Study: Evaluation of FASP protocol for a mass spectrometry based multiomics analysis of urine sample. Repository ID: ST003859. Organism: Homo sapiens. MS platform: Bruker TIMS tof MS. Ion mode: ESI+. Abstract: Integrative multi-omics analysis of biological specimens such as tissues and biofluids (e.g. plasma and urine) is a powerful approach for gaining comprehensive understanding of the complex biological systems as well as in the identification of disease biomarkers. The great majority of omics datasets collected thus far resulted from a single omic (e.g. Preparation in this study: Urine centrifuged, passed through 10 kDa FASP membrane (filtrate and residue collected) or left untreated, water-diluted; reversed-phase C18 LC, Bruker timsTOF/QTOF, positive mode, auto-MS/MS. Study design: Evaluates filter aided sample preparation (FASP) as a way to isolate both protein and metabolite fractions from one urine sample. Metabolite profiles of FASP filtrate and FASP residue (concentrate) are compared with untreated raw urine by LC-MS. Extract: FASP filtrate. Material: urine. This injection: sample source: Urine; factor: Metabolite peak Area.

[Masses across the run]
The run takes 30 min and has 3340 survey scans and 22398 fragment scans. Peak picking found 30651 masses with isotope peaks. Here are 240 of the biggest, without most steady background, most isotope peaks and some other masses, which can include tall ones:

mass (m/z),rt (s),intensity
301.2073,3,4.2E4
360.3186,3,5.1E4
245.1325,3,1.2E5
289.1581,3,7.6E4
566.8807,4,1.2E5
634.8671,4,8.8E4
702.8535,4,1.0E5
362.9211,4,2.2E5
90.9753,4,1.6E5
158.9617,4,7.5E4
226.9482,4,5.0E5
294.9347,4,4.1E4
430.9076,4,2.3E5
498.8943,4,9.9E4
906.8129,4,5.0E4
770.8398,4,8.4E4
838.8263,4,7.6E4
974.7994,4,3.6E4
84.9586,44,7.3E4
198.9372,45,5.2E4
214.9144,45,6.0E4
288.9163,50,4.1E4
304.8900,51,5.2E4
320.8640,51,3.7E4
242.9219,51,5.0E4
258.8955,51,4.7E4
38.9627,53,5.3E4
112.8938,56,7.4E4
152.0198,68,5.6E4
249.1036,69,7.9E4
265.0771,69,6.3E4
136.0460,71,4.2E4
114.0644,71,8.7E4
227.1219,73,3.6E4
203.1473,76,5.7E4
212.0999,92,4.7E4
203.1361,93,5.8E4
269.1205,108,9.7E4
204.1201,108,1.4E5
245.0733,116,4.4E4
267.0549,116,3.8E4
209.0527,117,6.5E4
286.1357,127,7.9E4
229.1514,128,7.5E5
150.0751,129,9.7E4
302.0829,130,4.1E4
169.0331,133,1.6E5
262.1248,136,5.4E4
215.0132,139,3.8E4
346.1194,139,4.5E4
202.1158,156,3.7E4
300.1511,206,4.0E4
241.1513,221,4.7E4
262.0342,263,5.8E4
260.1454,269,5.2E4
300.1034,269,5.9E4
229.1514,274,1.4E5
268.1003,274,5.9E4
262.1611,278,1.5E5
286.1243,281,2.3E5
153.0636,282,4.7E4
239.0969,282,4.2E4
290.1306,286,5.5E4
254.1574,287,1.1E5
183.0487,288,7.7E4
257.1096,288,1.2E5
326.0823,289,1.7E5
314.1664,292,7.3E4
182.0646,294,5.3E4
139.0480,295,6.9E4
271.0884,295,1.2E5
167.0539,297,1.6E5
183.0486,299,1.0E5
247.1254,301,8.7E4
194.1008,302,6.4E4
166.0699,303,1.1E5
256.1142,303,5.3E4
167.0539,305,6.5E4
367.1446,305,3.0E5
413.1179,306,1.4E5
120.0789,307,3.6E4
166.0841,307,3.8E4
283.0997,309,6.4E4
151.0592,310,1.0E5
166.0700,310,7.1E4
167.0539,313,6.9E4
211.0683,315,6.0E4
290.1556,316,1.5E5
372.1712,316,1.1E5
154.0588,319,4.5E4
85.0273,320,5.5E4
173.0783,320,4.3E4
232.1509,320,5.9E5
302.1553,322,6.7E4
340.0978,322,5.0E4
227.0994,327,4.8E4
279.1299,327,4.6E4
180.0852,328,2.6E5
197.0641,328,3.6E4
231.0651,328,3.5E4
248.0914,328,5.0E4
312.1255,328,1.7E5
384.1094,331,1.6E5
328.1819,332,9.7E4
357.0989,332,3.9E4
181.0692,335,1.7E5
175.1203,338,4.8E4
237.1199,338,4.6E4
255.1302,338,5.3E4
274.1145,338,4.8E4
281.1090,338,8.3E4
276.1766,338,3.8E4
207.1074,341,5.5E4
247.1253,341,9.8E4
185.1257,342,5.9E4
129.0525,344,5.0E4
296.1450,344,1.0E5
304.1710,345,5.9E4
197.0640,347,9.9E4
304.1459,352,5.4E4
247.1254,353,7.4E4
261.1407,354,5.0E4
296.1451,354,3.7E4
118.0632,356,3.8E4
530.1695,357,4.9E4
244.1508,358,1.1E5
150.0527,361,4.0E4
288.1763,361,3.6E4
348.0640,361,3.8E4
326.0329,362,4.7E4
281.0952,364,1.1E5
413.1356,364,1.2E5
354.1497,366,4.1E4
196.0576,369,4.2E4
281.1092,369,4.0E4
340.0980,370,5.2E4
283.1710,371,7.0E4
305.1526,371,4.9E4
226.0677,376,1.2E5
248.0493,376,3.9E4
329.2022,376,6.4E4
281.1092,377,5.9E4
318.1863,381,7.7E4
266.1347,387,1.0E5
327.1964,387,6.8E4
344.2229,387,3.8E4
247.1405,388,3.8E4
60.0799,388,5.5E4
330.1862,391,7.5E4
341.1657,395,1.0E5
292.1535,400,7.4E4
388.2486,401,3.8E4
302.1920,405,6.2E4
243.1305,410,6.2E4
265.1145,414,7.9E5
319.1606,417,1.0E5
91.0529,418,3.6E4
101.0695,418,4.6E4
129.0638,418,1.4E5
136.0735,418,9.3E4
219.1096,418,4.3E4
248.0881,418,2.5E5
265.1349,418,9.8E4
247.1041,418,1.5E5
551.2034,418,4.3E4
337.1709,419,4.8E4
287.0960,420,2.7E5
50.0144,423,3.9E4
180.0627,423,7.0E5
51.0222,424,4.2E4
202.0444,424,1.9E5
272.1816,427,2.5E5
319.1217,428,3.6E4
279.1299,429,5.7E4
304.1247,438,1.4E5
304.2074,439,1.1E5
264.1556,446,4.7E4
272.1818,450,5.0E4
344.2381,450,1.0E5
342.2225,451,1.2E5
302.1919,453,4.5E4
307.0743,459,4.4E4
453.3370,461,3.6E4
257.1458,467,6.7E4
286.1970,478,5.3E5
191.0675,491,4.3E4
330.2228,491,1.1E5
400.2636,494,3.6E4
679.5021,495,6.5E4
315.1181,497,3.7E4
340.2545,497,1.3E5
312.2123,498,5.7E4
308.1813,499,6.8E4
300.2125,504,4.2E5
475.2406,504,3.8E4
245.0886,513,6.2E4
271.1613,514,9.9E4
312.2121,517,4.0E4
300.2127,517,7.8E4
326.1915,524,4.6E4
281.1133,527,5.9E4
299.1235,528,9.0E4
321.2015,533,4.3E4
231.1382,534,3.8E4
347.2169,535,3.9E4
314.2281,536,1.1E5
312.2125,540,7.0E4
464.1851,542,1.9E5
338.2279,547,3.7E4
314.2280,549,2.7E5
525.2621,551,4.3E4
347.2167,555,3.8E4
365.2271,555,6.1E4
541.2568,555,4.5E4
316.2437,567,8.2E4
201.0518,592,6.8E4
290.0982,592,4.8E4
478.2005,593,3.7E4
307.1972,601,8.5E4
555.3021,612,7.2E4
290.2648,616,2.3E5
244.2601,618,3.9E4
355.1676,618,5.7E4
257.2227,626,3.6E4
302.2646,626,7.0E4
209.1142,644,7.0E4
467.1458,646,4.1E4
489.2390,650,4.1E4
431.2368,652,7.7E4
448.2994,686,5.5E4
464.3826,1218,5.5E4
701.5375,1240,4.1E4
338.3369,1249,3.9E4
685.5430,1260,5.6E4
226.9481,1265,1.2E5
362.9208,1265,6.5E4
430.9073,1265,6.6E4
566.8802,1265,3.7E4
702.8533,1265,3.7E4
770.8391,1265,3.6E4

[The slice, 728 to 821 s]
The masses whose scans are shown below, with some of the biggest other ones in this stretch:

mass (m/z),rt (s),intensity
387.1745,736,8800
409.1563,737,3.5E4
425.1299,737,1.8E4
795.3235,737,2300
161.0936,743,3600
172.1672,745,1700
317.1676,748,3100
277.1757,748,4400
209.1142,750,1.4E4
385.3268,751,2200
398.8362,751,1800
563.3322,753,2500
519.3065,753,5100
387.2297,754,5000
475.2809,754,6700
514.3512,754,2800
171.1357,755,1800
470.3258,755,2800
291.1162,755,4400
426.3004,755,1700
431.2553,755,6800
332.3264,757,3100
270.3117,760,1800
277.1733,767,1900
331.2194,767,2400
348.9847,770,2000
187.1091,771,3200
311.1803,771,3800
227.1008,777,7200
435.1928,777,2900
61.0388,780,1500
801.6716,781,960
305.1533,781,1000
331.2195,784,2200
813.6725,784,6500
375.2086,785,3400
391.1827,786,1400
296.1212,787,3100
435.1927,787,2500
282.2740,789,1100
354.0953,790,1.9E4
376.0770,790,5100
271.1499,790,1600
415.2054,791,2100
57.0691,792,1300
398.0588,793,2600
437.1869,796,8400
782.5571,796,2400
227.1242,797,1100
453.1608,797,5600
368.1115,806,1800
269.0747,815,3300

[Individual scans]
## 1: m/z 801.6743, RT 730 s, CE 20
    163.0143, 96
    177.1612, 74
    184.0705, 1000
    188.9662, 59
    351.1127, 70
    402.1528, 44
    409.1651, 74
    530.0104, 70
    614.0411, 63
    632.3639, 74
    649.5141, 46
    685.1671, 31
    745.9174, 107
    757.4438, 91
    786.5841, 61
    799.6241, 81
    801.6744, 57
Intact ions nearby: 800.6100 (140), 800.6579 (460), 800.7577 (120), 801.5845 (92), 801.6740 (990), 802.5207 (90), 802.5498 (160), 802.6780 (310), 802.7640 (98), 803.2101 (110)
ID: Likely the lipid SM 41:1;O2 (C46H93N2O6P, [M+H]+).
Peaks:
177.1612: C13H21+
184.0705: C5H15NO4P+
801.6744: C46H94N2O6P+ (precursor)

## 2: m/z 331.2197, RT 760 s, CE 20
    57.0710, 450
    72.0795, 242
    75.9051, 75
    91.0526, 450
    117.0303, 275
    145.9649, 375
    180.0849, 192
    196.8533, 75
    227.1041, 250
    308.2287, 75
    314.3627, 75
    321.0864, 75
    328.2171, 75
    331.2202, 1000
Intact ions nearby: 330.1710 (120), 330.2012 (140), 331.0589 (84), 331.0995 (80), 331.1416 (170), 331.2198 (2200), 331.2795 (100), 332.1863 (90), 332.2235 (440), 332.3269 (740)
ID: Low-mass fragments fit 72.0795 C4H10N+, 57.0710 C4H9+.

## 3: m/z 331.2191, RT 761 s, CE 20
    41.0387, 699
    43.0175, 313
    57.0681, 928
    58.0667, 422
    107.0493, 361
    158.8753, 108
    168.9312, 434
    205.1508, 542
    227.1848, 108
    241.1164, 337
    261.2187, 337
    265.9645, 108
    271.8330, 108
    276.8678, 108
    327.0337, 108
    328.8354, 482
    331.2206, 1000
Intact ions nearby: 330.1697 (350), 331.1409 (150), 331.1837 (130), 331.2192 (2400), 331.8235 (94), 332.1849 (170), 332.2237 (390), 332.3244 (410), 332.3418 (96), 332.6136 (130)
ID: Low-mass fragments fit 58.0667 C3H8N+, 57.0681 C4H9+, 43.0175 C2H3O+, 41.0387 C3H5+.

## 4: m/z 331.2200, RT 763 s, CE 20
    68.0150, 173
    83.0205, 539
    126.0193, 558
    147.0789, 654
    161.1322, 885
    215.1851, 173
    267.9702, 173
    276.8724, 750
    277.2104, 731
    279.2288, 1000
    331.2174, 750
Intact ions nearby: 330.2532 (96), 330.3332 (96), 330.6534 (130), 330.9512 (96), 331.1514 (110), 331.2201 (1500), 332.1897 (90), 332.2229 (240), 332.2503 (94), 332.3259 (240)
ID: Ion formula probably C16H31N2O5+. The call may need more than this one scan.
Ranked candidates for C16H30N2O5 [M+H]+:
6% NCCCCC(NC(=O)CCCCCCCCC(=O)O)C(=O)O (in silico)
4% NC(CCCCNC(=O)CCCCCCCCC(=O)O)C(=O)O (in silico)
90% other
Peaks:
126.0193: C5H4NO3+
147.0789: C10H11O+
161.1322: C12H17+
277.2104: C13H29N2O4+ loss of C3H2O
331.2174: C16H31N2O5+ (precursor)

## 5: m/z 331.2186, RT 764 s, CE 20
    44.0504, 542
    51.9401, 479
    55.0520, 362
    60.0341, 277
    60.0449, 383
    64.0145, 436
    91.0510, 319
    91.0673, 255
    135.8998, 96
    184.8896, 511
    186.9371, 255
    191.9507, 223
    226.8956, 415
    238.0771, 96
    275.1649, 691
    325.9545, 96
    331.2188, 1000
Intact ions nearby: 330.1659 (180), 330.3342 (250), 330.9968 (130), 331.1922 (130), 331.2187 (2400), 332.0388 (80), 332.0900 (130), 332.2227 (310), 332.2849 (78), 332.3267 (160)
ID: Low-mass fragments fit 60.0449 C2H6NO+, 55.0520 C4H7+, 44.0504 C2H6N+.

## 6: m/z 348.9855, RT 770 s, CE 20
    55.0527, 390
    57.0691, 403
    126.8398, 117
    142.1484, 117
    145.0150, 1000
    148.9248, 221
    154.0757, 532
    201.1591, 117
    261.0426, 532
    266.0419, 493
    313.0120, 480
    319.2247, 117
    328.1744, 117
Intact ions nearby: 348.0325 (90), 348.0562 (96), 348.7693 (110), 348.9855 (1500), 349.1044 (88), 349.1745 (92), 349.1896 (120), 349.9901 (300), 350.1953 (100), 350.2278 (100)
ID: Neutral losses: HCl to 313.0120. Low-mass fragments fit 57.0691 C4H9+, 55.0527 C4H7+.

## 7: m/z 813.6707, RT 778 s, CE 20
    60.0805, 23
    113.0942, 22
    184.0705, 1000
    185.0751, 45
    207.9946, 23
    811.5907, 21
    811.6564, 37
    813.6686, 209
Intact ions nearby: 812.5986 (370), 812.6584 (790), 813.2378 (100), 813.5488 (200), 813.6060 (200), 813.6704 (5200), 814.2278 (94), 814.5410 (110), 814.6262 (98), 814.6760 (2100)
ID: Lipid SM 42:2;O2 (C47H93N2O6P, [M+H]+); chains and positions are not fixed.
Peaks:
184.0705: C5H15NO4P+

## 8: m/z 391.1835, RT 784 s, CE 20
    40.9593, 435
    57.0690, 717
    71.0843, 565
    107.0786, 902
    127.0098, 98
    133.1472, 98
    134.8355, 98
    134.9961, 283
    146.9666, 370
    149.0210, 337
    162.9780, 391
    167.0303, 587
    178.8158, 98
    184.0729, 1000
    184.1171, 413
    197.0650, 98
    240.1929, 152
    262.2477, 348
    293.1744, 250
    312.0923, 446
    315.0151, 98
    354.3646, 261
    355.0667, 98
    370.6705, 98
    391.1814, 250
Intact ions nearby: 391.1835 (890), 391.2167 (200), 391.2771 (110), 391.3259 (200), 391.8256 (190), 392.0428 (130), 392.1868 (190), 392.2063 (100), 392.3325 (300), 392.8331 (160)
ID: Low-mass fragments fit 71.0843 C5H11+, 57.0690 C4H9+. The spectrum may be mixed.

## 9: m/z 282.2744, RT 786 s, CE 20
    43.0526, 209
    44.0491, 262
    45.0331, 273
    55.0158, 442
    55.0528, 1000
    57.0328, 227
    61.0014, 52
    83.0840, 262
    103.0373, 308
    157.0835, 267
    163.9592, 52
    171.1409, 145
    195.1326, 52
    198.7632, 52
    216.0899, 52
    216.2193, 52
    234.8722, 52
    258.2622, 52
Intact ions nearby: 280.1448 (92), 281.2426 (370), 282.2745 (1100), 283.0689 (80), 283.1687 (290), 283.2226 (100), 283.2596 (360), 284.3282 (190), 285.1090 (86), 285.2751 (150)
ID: Low-mass fragments fit 83.0840 C6H11+, 57.0328 C3H5O+, 55.0528 C4H7+, 55.0158 C3H3O+, 45.0331 C2H5O+, 44.0491 C2H6N+, 43.0526 C3H7+.

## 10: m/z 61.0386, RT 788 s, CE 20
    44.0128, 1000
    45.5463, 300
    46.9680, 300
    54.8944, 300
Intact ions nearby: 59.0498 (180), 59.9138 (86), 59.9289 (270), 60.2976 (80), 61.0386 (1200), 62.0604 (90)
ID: Ion formula probably CH5N2O+.
Ranked candidates for CH4N2O [M+H]+:
41% Urea, NC(N)=O
59% other
Peaks:
44.0128: CH2NO+ loss of NH3

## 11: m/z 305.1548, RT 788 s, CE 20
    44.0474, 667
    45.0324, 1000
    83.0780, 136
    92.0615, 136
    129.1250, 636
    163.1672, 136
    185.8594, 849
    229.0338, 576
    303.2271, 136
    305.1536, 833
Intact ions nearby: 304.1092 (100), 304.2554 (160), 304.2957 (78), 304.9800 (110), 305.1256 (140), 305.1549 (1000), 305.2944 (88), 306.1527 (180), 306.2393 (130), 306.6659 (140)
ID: Neutral losses: C6H8O6 to 129.1250. Low-mass fragments fit 45.0324 C2H5O+, 44.0474 C2H6N+.

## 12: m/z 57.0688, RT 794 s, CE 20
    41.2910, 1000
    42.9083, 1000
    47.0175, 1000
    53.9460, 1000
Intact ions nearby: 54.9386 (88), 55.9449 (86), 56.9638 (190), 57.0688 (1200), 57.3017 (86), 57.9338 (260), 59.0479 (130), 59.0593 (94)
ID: Ion formula probably C4H9+. May be an in-source fragment. Much of the strong signal is not assigned to this ion.

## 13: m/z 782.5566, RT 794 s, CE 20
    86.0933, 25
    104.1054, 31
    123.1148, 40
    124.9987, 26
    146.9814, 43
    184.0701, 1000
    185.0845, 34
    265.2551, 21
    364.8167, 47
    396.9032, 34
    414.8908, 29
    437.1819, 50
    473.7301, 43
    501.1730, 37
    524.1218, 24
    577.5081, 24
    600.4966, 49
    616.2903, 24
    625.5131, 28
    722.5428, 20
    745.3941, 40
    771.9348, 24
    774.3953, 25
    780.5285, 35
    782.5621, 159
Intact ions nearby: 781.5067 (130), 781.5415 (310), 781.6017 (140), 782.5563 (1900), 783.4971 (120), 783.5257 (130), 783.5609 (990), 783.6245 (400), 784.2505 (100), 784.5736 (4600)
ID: Ion formula probably C42H82NNaO8P+. This ion alone may not settle the call.
Peaks:
146.9814: C2H5NaO4P+
600.4966: C36H67NNaO4+ loss of C6H15O4P
782.5621: C42H82NNaO8P+ (precursor)

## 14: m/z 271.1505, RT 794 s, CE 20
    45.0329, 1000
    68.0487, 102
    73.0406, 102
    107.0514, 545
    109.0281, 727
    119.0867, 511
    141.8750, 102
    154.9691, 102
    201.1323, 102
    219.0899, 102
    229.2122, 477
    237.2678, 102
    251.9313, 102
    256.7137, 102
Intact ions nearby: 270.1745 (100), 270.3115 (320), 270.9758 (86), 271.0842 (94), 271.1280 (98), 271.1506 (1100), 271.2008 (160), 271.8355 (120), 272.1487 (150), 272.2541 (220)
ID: Low-mass fragments fit 73.0406 C2H5N2O+, 45.0329 C2H5O+.

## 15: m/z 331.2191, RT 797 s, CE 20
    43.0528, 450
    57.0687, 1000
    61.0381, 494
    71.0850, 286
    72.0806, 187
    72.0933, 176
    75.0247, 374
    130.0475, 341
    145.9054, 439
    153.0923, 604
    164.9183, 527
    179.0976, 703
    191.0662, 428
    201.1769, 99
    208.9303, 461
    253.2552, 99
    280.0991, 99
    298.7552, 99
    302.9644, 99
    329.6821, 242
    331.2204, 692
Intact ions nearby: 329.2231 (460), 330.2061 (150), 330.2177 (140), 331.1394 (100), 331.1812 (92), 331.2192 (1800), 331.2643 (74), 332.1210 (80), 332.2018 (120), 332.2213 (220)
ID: Low-mass fragments fit 72.0806 C4H10N+, 71.0850 C5H11+, 57.0687 C4H9+, 43.0528 C3H7+.

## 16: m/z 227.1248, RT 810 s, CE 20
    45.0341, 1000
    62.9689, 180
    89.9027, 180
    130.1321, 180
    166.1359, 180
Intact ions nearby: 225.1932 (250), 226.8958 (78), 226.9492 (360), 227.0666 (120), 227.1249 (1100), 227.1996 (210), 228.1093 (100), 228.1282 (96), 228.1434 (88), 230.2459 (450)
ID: Low-mass fragments fit 130.1321 C6H16N3+, 45.0341 C2H5O+. Formula candidates: C12H19O4+ 0.16.

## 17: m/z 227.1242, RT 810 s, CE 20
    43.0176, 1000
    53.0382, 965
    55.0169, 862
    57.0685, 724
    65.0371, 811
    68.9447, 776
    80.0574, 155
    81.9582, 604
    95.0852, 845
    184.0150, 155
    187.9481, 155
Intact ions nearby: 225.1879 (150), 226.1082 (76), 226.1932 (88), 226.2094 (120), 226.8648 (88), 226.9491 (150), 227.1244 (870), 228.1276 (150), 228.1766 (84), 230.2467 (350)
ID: Low-mass fragments fit 57.0685 C4H9+, 55.0169 C3H3O+, 43.0176 C2H3O+. Formula candidates: C12H19O4+ 0.13.

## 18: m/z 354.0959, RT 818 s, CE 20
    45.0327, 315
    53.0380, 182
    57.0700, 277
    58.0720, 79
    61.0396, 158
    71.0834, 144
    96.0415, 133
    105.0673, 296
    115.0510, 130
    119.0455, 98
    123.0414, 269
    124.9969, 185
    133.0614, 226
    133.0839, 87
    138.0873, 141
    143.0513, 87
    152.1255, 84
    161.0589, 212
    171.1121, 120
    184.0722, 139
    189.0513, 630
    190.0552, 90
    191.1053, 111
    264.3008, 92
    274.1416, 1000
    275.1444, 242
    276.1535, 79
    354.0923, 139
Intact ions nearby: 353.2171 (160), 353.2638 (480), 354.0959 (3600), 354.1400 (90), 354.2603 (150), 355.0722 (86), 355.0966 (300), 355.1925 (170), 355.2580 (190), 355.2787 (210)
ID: Composition C16H20NO6S+; not identified further. A better scan would help confirm this.

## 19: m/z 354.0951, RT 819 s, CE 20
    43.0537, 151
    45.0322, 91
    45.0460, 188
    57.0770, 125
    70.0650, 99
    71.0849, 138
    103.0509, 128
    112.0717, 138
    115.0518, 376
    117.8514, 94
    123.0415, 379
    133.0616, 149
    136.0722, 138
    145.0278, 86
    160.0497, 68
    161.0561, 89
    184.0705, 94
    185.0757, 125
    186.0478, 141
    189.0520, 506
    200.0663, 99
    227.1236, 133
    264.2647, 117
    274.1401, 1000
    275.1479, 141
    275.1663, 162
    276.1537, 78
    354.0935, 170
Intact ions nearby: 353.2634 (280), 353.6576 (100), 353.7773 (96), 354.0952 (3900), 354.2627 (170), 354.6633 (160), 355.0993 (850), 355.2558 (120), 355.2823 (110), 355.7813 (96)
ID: Ion C16H20NO6S+, likely [M+H]+ of C16H19NO6S; structure open. A better scan would help confirm this.
Peaks:
43.0537: C3H7+
45.0322: C2H5O+
70.0650: C4H8N+
71.0849: C5H11+
115.0518: C9H7+
145.0278: C9H5O2+
189.0520: C11H9O3+ loss of C5H11NO3S
274.1401: C16H20NO3+ loss of SO3

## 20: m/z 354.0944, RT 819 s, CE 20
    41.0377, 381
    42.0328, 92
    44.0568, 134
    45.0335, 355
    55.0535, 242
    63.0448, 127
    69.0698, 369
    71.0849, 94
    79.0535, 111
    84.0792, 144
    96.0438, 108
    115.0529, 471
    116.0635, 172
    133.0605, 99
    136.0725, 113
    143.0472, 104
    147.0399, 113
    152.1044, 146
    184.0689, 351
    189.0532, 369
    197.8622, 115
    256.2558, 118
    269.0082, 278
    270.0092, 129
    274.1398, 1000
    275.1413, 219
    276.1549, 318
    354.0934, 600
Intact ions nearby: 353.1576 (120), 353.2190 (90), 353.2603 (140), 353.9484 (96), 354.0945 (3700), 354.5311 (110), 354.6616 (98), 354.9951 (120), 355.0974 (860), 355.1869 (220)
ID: Neutral losses: SO3 to 274.1398. Low-mass fragments fit 84.0792 C5H10N+, 71.0849 C5H11+, 69.0698 C5H9+, 63.0448 C2H7O2+, 55.0535 C4H7+, 45.0335 C2H5O+, 42.0328 C2H4N+, 41.0377 C3H5+. Formula candidates: C11H20N3O8S+ 0.08.

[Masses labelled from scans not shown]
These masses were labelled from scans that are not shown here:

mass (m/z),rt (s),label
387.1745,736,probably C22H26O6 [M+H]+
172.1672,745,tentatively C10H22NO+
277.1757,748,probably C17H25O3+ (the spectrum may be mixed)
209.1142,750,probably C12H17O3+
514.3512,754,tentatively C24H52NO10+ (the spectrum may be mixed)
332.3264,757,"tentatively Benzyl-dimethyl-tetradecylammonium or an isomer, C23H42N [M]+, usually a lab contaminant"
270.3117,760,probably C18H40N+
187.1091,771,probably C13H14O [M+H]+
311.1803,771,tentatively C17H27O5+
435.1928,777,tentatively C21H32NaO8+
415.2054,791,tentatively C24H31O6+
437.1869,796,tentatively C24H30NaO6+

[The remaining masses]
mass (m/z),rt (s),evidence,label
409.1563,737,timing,probably [M+Na]+ of the molecule that gives 387.1745 (C22H26O6)
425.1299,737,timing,probably [M+K]+ of the molecule that gives 387.1745 (C22H26O6)
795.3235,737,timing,probably [2M+Na]+ of the molecule that gives 387.1745 (C22H26O6)
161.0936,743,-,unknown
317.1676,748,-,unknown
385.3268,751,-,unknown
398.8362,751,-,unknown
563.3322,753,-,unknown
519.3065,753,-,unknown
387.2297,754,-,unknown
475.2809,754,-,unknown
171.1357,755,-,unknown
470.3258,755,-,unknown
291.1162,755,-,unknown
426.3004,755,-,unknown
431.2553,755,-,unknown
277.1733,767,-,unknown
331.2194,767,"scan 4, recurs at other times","tentatively C16H31N2O5+ (perhaps background, or a peak's tail)"
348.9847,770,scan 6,unknown
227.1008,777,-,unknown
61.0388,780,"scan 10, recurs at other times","tentatively CH5N2O+ (perhaps background, or a peak's tail)"
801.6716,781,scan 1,"likely SM 41:1;O2, C46H93N2O6P [M+H]+"
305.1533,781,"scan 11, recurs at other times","unknown (perhaps background, or a peak's tail)"
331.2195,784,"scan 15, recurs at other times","unknown (perhaps background, or a peak's tail)"
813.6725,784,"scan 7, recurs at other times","SM 42:2;O2, C47H93N2O6P [M+H]+ (perhaps background, or a peak's tail)"
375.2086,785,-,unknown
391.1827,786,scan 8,unknown
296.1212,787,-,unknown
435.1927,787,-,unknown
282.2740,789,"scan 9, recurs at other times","unknown (perhaps background, or a peak's tail)"
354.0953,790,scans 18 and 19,probably C16H19NO6S [M+H]+
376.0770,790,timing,probably [M+Na]+ of the molecule that gives 354.0953 (C16H19NO6S)
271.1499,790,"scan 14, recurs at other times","unknown (perhaps background, or a peak's tail)"
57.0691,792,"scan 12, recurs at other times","tentatively C4H9+ (the spectrum may be mixed) (perhaps background, or a peak's tail)"
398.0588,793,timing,probably [M+2Na-H]+ of the molecule that gives 354.0953 (C16H19NO6S)
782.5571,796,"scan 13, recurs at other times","tentatively C42H82NNaO8P+ (perhaps background, or a peak's tail)"
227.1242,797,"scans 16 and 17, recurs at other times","unknown (perhaps background, or a peak's tail)"
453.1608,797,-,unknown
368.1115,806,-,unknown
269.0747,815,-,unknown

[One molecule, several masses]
- At 736 s, 4 masses probably come from one molecule, C22H26O6: 387.1745 [M+H]+, 409.1563 [M+Na]+, 425.1299 [M+K]+ and 795.3235 [2M+Na]+.
- At 790 s, 3 masses probably come from one molecule, C16H19NO6S: 354.0953 [M+H]+, 376.0770 [M+Na]+ and 398.0588 [M+2Na-H]+.